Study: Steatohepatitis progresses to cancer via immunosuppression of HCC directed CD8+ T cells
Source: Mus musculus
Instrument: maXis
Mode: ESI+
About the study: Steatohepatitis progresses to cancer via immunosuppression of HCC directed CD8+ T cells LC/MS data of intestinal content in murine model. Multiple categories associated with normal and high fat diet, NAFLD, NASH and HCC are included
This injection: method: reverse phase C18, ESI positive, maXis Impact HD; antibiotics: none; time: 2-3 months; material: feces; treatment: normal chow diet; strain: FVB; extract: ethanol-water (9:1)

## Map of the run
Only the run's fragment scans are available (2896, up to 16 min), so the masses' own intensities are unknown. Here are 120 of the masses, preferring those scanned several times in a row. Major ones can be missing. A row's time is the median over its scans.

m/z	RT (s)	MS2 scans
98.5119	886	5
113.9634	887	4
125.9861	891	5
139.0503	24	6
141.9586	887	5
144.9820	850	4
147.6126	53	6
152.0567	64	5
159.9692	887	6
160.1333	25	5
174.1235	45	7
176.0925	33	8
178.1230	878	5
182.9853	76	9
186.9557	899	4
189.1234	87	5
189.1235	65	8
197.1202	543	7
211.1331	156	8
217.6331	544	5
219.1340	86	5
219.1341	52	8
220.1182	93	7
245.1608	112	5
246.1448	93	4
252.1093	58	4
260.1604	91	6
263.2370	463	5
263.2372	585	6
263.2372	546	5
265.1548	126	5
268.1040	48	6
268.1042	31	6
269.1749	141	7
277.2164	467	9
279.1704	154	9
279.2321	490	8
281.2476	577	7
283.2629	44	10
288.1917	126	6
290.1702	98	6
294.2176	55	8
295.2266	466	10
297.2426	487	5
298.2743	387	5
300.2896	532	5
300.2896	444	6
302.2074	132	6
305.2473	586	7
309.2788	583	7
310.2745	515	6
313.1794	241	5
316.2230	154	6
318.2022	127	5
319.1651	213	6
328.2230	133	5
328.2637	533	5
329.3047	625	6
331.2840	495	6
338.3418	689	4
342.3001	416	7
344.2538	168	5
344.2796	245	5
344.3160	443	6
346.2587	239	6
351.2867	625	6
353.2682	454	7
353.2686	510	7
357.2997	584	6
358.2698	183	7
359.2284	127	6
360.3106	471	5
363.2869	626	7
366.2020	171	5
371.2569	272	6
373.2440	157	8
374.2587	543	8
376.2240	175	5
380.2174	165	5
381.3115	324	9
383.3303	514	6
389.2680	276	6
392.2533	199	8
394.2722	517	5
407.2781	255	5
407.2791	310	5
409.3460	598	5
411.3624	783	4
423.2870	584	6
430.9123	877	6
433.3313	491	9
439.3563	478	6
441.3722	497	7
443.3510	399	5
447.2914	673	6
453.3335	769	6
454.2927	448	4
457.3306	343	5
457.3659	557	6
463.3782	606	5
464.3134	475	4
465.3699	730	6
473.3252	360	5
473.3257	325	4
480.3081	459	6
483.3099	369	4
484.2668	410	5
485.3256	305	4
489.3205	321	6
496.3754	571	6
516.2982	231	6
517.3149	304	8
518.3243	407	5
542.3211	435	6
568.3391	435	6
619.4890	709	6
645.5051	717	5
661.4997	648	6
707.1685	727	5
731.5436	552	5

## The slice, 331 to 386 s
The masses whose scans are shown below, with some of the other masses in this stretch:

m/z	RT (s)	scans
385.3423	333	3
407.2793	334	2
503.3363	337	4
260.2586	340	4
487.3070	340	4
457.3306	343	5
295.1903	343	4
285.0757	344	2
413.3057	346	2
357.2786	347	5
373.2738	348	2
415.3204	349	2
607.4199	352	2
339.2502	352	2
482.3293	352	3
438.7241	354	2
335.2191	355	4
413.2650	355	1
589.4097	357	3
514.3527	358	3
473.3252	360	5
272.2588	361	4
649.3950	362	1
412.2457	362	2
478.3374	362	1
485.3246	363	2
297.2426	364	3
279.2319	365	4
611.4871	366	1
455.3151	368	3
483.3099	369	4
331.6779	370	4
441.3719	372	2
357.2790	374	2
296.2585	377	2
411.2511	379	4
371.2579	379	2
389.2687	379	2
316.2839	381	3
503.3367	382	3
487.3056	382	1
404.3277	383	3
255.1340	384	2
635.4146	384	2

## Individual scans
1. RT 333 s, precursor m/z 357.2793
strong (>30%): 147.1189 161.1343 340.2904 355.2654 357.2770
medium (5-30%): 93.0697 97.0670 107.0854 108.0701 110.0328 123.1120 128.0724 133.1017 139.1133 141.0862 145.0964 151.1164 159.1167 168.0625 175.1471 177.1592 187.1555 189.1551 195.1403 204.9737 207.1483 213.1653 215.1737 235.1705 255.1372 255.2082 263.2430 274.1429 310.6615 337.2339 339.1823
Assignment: The ion is C24H37O2+. This scan alone may not settle the call. Much of the strong signal is not assigned to this ion.

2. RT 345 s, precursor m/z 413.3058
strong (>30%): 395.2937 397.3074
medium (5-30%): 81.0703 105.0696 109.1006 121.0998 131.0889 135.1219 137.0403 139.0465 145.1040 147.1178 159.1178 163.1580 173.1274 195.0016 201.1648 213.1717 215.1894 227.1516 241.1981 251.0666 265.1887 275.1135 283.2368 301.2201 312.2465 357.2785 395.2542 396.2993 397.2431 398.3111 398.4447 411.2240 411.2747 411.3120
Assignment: Losses from the precursor: H2O to 395.2937. Fragments with one fitting formula: 109.1006 C8H13+, 105.0696 C8H9+, 81.0703 C6H9+.

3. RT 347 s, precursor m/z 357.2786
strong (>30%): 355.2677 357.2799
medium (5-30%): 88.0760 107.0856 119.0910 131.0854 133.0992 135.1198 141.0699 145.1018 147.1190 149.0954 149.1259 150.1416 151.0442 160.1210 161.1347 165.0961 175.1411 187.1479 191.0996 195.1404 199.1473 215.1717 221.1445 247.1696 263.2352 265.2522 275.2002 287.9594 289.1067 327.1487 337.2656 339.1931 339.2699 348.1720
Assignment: Tentative composition C24H37O2+.

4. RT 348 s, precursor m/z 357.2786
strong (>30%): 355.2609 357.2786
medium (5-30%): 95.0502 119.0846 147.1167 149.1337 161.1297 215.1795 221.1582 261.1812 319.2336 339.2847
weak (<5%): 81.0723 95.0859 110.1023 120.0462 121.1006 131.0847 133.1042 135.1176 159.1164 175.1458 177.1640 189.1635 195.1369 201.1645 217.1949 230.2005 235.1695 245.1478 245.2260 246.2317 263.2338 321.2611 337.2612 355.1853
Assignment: Tentative composition C24H37O2+.

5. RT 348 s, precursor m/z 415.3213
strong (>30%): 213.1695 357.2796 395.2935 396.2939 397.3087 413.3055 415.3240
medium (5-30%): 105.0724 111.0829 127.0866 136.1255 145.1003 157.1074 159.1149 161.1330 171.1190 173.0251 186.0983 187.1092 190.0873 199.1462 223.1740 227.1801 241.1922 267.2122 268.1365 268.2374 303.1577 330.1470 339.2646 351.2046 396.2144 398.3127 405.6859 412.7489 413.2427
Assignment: Tentative formulas, best first: C27H43O3+, score 0.91. Under C27H43O3+: peaks explained: 397.3087 C27H41O2+, 357.2796 C24H37O2+, 267.2122 C20H27+, 227.1801 C17H23+, 161.1330 C12H17+, 145.1003 C11H13+.

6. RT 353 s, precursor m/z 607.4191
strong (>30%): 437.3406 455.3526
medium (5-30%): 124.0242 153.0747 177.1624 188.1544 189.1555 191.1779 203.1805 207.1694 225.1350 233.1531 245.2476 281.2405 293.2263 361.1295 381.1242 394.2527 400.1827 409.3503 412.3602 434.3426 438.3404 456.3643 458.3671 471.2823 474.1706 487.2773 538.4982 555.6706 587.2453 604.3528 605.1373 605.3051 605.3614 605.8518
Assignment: The ion is C35H59O8+. Much of the strong signal is not assigned to this ion.

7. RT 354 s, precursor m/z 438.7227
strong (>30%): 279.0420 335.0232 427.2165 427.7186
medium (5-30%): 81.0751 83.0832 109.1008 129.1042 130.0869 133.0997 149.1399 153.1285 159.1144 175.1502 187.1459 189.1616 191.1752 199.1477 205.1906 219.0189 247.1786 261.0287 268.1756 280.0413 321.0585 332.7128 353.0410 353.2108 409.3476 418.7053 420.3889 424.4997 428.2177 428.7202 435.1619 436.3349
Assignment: Fragments with one fitting formula: 149.1399 C5H17N4O+, 130.0869 C6H12NO2+, 109.1008 C8H13+.

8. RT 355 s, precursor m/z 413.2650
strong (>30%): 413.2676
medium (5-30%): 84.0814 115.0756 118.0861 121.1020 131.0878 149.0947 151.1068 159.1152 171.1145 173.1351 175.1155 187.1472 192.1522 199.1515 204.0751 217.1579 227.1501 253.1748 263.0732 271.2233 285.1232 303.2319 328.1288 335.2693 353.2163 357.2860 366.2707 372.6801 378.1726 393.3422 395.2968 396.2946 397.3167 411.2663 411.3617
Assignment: Fragments with one fitting formula: 151.1068 C5H15N2O3+, 121.1020 C9H13+, 118.0861 C5H12NO2+, 115.0756 C6H11O2+, 84.0814 C5H10N+.

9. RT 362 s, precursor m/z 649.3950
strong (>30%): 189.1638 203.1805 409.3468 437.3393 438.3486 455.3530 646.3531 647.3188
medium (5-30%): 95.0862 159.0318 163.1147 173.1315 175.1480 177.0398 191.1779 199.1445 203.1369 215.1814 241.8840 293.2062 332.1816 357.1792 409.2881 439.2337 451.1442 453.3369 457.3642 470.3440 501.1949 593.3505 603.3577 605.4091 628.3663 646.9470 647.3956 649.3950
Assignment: Tentative composition C36H57O10+.

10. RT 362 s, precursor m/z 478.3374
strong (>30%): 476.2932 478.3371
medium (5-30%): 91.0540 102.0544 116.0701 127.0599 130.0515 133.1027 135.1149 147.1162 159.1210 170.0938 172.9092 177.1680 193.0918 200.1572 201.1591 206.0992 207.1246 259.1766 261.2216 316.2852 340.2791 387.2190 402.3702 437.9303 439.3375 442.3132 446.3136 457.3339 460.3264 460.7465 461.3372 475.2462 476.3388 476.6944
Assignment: Losses from the precursor: H2O to 460.3264, C6H10O5 to 316.2852. Fragments with one fitting formula: 147.1162 C11H15+, 116.0701 C5H10NO2+, 102.0544 C4H8NO2+, 91.0540 C7H7+.

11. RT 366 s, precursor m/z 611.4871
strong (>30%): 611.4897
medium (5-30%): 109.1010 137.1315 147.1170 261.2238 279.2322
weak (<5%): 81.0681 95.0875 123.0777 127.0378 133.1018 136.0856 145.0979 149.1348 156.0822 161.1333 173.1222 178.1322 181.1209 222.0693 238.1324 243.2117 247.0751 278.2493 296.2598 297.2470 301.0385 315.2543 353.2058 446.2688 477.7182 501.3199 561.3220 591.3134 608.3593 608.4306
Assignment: Tentative composition C36H67O7+.

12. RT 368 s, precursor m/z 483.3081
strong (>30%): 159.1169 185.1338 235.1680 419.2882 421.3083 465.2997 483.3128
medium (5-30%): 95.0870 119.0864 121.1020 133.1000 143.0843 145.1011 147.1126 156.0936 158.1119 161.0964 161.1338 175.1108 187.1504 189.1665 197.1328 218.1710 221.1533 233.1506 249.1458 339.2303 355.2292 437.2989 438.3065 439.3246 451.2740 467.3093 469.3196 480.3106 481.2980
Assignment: Tentative composition C30H43O5+. This ion alone may not settle the call.

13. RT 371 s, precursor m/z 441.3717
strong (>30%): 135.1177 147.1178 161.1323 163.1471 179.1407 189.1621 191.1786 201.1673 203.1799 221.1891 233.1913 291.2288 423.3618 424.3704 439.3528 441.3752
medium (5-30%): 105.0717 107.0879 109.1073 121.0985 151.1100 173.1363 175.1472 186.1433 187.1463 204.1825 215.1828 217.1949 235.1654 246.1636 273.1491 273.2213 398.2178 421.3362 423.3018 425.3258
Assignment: The ion is C30H49O2+.

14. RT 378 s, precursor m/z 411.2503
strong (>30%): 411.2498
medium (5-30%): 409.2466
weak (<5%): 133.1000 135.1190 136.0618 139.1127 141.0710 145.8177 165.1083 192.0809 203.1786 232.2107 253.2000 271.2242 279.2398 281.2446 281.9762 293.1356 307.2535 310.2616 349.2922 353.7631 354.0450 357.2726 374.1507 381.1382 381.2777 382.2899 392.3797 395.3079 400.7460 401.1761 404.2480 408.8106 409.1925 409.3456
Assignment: The ion is C24H36NaO4+. This ion alone may not settle the call.

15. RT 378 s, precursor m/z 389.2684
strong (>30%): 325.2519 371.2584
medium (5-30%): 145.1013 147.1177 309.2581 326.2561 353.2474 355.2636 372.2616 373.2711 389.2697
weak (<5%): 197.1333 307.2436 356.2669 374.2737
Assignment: The ion is C24H37O4+. Likely class: Steroids and steroid derivatives.
Peak assignments: 145.1013 = C11H13+; 147.1177 = C11H15+; 197.1333 = C15H17+; 307.2436 = C23H31+; 309.2581 = C23H33+; 325.2519 = C23H33O+; 353.2474 = C24H33O2+; 371.2584 = C24H35O3+; 389.2697 = C24H37O4+ precursor

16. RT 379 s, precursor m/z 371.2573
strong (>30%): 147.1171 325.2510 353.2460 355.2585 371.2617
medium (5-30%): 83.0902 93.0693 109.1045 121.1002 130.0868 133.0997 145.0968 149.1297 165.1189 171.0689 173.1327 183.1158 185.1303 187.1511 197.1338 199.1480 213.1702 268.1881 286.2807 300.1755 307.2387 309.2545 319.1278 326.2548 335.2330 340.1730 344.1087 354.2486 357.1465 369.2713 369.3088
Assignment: Losses from the precursor: H2O to 353.2460, CH2O2 to 325.2510. Fragments with one fitting formula: 173.1327 C13H17+, 147.1171 C11H15+, 145.0968 C6H13N2O2+, 130.0868 C6H12NO2+, 121.1002 C9H13+, 93.0693 C7H9+.

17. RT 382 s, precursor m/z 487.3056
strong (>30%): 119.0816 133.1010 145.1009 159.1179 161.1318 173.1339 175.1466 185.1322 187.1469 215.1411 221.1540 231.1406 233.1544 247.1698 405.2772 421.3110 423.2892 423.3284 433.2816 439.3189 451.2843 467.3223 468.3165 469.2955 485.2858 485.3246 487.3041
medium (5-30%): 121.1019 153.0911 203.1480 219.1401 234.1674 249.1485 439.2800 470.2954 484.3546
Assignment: The ion is C29H43O6+.

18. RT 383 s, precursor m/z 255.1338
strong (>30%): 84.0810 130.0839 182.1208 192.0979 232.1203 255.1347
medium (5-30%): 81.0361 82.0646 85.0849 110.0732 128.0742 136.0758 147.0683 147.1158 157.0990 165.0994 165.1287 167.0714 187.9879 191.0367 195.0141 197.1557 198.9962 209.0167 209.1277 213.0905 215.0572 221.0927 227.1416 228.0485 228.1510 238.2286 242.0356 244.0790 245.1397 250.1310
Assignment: Ion C12H19N2O4+, likely [M+H]+ of C12H18N2O4; structure open.

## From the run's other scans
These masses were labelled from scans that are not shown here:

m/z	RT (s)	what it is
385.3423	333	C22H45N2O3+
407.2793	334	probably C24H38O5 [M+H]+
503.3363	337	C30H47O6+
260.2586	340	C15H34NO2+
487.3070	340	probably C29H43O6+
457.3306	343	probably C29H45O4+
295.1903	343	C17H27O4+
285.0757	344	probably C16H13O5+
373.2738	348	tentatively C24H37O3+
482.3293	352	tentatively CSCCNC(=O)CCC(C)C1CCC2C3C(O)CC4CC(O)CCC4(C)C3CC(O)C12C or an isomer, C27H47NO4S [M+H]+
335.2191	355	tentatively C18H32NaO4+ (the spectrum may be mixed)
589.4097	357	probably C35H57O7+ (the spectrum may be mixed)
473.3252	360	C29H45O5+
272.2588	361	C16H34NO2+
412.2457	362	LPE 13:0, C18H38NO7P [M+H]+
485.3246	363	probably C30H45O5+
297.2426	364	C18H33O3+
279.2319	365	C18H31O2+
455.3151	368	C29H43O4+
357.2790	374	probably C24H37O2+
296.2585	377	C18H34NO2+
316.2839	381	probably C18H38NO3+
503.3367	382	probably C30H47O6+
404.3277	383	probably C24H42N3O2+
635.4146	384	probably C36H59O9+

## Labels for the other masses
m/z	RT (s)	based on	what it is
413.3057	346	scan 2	unassigned
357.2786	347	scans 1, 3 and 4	probably C24H37O2+ (the spectrum may be mixed)
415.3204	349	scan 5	unassigned
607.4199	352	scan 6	probably C35H59O8+ (the spectrum may be mixed)
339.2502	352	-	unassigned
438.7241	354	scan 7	unassigned
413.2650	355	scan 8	unassigned
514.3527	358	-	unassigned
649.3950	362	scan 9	tentatively C36H57O10+
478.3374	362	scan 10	unassigned
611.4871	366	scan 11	tentatively C36H67O7+
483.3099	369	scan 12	tentatively C30H43O5+
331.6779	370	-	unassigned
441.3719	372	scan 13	probably C30H49O2+
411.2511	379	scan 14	probably C24H36NaO4+
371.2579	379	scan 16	unassigned
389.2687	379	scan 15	C24H37O4+
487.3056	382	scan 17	probably C29H43O6+
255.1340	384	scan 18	probably C12H18N2O4 [M+H]+